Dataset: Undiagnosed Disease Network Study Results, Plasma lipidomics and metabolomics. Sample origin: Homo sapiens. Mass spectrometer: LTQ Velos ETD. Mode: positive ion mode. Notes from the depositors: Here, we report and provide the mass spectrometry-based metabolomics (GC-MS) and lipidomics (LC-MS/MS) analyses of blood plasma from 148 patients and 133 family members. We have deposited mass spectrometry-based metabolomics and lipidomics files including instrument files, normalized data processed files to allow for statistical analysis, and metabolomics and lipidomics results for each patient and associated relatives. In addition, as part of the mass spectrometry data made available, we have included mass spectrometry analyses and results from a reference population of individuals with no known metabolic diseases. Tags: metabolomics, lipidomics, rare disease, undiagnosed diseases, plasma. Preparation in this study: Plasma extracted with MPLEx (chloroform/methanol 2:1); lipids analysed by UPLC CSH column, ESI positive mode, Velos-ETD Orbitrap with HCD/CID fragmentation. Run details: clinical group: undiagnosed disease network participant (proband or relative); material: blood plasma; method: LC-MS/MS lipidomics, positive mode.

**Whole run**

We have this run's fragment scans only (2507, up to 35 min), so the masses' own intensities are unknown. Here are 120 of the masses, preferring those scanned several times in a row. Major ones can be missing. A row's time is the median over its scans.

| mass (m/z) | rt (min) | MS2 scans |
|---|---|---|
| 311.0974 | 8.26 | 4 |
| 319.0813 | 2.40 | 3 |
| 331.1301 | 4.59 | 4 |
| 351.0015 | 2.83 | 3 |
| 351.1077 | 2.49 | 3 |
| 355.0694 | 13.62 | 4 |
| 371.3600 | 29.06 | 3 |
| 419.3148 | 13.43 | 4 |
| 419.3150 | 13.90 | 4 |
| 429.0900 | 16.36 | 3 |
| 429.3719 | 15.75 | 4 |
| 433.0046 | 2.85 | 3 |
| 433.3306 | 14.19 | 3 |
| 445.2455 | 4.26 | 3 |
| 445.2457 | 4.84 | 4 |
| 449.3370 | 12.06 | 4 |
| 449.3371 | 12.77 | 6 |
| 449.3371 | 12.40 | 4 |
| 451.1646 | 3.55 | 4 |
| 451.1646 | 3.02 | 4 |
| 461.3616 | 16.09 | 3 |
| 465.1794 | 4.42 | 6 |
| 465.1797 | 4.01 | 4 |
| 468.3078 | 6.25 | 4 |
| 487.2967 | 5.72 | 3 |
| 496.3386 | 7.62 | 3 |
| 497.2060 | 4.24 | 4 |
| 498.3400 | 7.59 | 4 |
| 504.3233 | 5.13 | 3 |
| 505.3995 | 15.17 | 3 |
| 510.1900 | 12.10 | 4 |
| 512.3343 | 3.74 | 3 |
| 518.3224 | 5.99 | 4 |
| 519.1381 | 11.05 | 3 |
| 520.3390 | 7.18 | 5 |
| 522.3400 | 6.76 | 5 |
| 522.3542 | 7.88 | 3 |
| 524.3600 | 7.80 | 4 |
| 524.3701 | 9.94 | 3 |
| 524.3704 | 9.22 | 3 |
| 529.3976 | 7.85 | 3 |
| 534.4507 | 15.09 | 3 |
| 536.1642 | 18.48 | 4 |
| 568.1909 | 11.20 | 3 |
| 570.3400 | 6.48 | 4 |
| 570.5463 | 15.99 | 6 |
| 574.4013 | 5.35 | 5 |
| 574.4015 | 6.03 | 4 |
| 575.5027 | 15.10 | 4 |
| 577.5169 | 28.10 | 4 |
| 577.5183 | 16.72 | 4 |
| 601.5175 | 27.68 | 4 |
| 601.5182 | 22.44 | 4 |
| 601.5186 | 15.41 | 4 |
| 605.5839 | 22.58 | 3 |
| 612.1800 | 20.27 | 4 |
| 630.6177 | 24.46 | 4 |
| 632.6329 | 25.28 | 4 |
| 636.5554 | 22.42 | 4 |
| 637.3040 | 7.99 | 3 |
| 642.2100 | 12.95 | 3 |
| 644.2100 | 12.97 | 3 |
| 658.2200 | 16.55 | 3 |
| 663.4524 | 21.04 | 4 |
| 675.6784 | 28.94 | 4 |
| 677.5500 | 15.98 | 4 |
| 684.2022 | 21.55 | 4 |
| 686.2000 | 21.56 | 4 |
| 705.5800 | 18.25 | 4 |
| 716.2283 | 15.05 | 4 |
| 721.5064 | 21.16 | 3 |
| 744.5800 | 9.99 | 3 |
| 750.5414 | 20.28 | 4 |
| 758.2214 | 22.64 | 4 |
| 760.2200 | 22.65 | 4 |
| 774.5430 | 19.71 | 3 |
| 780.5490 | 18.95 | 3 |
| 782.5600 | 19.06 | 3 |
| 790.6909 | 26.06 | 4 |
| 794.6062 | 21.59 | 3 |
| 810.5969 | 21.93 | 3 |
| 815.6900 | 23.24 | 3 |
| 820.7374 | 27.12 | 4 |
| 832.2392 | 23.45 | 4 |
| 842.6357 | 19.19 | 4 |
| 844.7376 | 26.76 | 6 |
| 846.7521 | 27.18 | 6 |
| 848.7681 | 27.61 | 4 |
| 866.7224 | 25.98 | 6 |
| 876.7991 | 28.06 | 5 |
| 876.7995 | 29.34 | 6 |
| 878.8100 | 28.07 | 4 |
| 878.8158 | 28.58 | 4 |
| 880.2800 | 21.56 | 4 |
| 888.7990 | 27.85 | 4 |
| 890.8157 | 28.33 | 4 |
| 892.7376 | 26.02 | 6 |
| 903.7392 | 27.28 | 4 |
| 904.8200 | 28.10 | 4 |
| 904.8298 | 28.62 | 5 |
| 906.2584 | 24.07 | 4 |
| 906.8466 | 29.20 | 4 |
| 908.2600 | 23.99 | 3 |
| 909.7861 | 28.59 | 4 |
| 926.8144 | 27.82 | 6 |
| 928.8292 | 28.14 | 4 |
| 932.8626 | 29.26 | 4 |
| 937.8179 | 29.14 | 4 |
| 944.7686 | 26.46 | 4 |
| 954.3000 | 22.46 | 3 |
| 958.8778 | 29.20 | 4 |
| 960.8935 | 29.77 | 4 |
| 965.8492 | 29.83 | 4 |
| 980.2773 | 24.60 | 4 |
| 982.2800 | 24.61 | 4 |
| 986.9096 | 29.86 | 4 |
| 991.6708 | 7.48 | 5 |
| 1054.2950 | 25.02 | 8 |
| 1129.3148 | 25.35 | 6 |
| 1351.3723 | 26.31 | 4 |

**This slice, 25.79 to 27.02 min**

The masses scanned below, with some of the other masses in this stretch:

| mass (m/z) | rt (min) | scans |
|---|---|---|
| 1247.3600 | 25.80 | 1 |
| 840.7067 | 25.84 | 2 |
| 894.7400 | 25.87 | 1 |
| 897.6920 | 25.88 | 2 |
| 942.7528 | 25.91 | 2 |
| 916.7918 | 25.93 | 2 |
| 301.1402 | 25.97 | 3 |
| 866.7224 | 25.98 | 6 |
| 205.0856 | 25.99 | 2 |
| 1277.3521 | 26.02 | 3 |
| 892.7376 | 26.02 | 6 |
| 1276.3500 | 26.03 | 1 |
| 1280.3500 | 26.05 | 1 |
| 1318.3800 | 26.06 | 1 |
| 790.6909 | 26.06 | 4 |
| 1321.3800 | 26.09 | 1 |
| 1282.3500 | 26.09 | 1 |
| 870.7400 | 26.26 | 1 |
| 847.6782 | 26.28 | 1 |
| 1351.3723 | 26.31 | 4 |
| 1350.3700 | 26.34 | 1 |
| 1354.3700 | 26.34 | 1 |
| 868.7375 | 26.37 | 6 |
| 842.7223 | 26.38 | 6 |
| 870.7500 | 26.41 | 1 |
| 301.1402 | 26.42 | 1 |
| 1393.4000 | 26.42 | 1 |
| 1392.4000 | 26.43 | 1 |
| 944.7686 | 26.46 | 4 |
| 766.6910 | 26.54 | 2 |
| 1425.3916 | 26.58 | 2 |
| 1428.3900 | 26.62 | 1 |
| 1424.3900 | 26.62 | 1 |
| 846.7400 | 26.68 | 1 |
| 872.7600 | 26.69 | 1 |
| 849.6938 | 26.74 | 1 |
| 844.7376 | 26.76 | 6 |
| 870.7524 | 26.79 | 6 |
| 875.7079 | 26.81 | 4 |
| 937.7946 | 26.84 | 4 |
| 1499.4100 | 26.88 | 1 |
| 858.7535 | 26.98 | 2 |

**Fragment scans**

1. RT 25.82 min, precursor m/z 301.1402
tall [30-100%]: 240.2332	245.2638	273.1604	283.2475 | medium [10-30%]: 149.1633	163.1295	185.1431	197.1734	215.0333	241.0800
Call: Tentative composition C16H22NaO4+. This scan alone may not settle the call.

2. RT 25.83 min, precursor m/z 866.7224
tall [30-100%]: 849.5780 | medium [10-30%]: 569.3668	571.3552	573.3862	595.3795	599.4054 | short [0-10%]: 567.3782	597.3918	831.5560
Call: Tentative composition C55H96NO6+. Some main peaks are unassigned, so the spectrum may be mixed.

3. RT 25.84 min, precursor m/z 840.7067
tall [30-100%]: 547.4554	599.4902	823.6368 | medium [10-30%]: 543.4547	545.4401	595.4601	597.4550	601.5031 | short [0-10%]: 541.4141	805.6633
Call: Tentative composition C53H94NO6+.

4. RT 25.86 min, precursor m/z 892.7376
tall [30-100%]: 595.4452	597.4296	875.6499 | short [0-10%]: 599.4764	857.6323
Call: Tentative composition C57H98NO6+. Some main peaks are unassigned, so the spectrum may be mixed.

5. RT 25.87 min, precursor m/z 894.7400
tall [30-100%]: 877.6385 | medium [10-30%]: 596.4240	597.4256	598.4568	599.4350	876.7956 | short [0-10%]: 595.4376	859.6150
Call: Tentative composition C57H98NO6+. The selected precursor is its M+2 isotope peak.

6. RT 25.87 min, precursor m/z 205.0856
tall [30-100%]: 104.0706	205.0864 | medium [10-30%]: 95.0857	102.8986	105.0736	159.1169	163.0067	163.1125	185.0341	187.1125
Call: Composition C12H13O3+; not identified further. This scan alone may not settle the call.

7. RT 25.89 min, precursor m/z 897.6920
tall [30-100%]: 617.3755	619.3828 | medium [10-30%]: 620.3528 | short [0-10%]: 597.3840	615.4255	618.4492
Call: Composition C57H94NaO6+; not identified further. This scan alone may not settle the call.

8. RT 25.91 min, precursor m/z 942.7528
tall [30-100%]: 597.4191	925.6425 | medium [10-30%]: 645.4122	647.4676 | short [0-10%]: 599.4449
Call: Tentative composition C61H100NO6+. (p = 0.73). Class: Glycerolipids.
Peak assignments:
  597.4191 C40H55NO3+•
  599.4449 C41H59O3+
  647.4676 C42H63O5+

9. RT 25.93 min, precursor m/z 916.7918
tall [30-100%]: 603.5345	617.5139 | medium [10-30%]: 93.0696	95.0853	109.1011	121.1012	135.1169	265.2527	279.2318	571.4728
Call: Tentative composition C57H106NO7+.
Peak assignments:
  93.0696 C7H9+
  95.0853 C7H11+
  109.1011 C8H13+
  121.1012 C9H13+
  135.1169 C10H15+
  265.2527 C18H33O+
  279.2318 C18H31O2+
  571.4728 C37H63O4+
  603.5345 C39H71O4+
  617.5139 C39H69O5+

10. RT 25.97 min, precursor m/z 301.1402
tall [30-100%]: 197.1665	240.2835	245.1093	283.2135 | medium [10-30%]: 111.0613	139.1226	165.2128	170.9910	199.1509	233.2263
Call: Tentative composition C16H22NaO4+. This scan alone may not settle the call.

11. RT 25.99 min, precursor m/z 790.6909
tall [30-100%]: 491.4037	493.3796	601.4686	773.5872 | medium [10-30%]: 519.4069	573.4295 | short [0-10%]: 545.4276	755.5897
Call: Tentative composition C49H92NO6+. Some main peaks are unassigned, so the spectrum may be mixed.

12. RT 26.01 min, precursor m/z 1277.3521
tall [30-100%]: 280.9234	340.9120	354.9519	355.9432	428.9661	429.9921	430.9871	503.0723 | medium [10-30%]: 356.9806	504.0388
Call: Reads as siloxane background ion. This scan alone may not settle the call. (p = 0.93)

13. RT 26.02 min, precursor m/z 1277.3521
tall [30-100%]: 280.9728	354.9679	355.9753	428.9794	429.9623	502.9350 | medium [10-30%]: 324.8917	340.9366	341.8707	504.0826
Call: Reads as siloxane background ion. This scan alone may not settle the call. (p = 0.93)

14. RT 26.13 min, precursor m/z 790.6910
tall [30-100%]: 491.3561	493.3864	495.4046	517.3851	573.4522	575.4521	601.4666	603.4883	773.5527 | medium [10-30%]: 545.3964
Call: Tentative composition C49H92NO6+. Some main peaks are unassigned, so the spectrum may be mixed.

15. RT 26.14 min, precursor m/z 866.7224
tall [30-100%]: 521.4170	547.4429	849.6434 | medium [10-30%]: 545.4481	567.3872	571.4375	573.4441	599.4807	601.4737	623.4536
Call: Tentative composition C55H96NO6+.

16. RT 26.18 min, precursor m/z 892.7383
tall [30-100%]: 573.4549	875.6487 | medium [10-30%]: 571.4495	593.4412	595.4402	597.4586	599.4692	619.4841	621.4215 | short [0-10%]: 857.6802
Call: Tentative composition C57H98NO6+. This scan alone may not settle the call.

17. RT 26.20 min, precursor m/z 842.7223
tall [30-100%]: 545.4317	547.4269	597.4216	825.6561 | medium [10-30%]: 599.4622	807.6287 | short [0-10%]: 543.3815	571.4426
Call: Tentative composition C53H96NO6+. Some main peaks are unassigned, so the spectrum may be mixed.

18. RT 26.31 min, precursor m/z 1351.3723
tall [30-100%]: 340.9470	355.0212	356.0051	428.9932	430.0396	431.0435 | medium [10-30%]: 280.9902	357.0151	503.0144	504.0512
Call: Reads as siloxane background ion. This scan alone may not settle the call. (p = 0.93)

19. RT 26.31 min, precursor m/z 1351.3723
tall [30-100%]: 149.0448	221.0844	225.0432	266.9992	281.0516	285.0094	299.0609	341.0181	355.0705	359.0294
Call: By mass alone: 149.0448 C5H9O5+.

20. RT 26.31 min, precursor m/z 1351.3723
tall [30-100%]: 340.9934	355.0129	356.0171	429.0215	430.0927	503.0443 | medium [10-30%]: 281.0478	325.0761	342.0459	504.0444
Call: Reads as siloxane background ion. This scan alone may not settle the call. (p = 0.93)

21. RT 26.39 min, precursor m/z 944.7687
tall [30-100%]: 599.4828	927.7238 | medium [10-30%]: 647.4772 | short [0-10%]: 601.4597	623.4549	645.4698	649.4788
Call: Tentative composition C61H102NO6+.
Peak assignments:
  599.4828 C42H63O2+
  601.4597 C41H61O3+

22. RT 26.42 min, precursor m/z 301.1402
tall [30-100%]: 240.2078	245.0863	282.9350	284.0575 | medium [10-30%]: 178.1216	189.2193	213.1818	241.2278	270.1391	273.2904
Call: Tentative composition C16H22NaO4+. This scan alone may not settle the call.

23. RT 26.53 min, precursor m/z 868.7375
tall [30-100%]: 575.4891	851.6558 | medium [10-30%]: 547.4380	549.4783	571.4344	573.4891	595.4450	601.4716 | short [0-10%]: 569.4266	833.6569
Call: Tentative composition C55H98NO6+.

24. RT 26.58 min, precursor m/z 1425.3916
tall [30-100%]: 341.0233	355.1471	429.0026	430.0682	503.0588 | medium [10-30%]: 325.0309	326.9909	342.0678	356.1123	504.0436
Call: Reads as siloxane background ion. This scan alone may not settle the call. (p = 0.93)

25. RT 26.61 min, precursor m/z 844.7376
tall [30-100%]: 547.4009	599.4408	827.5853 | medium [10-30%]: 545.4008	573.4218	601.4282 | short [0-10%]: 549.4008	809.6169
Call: Composition C53H98NO6+; not identified further. This scan alone may not settle the call. Some main peaks are unassigned, so the spectrum may be mixed.

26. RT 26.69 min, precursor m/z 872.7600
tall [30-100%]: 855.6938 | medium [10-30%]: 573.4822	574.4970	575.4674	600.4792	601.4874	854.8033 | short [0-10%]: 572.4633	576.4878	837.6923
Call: Composition C55H100NO6+; not identified further. The selected precursor is its M+2 isotope peak.

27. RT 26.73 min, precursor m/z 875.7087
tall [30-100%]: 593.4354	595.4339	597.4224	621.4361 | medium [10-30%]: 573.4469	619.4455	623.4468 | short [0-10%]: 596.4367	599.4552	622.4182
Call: Composition C55H96NaO6+; not identified further. This scan alone may not settle the call.

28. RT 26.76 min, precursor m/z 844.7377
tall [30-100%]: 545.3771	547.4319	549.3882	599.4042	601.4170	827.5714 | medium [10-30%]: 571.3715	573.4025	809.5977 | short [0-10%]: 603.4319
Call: Composition C53H98NO6+; not identified further. This scan alone may not settle the call. Some main peaks are unassigned, so the spectrum may be mixed.

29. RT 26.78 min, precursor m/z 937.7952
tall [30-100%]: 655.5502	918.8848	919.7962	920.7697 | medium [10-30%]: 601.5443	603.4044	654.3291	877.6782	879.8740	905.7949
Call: Tentative composition C59H105N2O6+. Another ion of the same compound would help confirm this.

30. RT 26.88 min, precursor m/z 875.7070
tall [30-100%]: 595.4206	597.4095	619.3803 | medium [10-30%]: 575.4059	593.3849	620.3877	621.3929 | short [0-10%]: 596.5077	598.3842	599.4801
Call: Composition C55H96NaO6+; not identified further. This scan alone may not settle the call.

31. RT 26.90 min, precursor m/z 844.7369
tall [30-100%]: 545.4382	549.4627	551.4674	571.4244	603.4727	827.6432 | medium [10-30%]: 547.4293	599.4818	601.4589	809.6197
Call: Tentative composition C53H98NO6+. Some main peaks are unassigned, so the spectrum may be mixed.

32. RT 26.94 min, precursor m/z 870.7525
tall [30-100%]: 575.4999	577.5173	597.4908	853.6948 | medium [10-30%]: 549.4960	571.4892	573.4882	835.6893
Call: [M+NH4]+ of TG 52:5, C55H96O6 (rule-based lipid annotation).
Peak assignments:
  573.4882 C37H65O4+
  577.5173 C37H69O4+

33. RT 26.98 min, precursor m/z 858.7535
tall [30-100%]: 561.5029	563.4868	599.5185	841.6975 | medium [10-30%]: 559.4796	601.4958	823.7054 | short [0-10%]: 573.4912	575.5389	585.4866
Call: Tentative composition C54H100NO6+. Some main peaks are unassigned, so the spectrum may be mixed.

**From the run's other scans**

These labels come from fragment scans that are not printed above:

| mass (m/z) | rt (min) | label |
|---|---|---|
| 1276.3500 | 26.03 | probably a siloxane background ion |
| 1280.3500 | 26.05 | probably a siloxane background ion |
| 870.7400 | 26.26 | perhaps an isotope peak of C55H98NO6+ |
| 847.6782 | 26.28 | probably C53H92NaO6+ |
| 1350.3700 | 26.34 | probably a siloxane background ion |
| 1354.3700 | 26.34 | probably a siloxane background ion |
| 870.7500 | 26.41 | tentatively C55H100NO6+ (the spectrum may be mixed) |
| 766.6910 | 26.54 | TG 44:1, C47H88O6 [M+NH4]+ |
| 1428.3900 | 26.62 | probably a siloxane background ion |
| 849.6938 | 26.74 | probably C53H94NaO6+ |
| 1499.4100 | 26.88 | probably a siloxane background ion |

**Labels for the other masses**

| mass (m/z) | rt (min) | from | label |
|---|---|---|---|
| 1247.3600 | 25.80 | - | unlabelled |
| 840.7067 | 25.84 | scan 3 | tentatively C53H94NO6+ |
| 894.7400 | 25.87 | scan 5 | perhaps an isotope peak of C57H98NO6+ |
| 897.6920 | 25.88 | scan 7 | probably C57H94NaO6+ |
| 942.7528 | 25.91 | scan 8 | tentatively C61H100NO6+ |
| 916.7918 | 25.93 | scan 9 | tentatively C57H106NO7+ |
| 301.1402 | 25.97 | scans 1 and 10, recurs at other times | tentatively C16H22NaO4+ (perhaps background, or a peak's tail) |
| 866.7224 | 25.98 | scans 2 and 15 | tentatively C55H96NO6+ (the spectrum may be mixed) |
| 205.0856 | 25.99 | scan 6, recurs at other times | probably C12H13O3+ (perhaps background, or a peak's tail) |
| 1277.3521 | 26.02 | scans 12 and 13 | probably a siloxane background ion |
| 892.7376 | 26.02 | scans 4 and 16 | tentatively C57H98NO6+ (the spectrum may be mixed) |
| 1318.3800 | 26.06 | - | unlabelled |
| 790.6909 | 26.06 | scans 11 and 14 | tentatively C49H92NO6+ (the spectrum may be mixed) |
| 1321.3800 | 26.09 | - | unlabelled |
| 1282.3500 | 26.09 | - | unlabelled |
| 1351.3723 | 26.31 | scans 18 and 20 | probably a siloxane background ion |
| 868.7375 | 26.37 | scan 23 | tentatively C55H98NO6+ |
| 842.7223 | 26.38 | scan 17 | tentatively C53H96NO6+ (the spectrum may be mixed) |
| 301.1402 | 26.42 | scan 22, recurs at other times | tentatively C16H22NaO4+ (perhaps background, or a peak's tail) |
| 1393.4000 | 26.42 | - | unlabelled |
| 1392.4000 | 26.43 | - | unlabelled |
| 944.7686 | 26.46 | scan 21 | tentatively C61H102NO6+ |
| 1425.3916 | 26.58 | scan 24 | probably a siloxane background ion |
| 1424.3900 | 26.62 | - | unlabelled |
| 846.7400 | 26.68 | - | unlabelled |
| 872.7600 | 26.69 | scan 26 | perhaps an isotope peak of C55H100NO6+ |
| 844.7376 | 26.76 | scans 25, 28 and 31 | probably C53H98NO6+ (the spectrum may be mixed) |
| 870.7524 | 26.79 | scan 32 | TG 52:5, C55H96O6 [M+NH4]+ |
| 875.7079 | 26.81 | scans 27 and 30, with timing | probably [M+Na]+ of the molecule that gives 870.7524 (TG 52:5) |
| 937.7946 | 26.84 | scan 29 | tentatively C59H105N2O6+ |
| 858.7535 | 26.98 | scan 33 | tentatively C54H100NO6+ (the spectrum may be mixed) |

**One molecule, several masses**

- At 26.79 min, 2 masses probably come from one molecule, TG 52:5 (C55H96O6): 870.7524 [M+NH4]+ and 875.7079 [M+Na]+.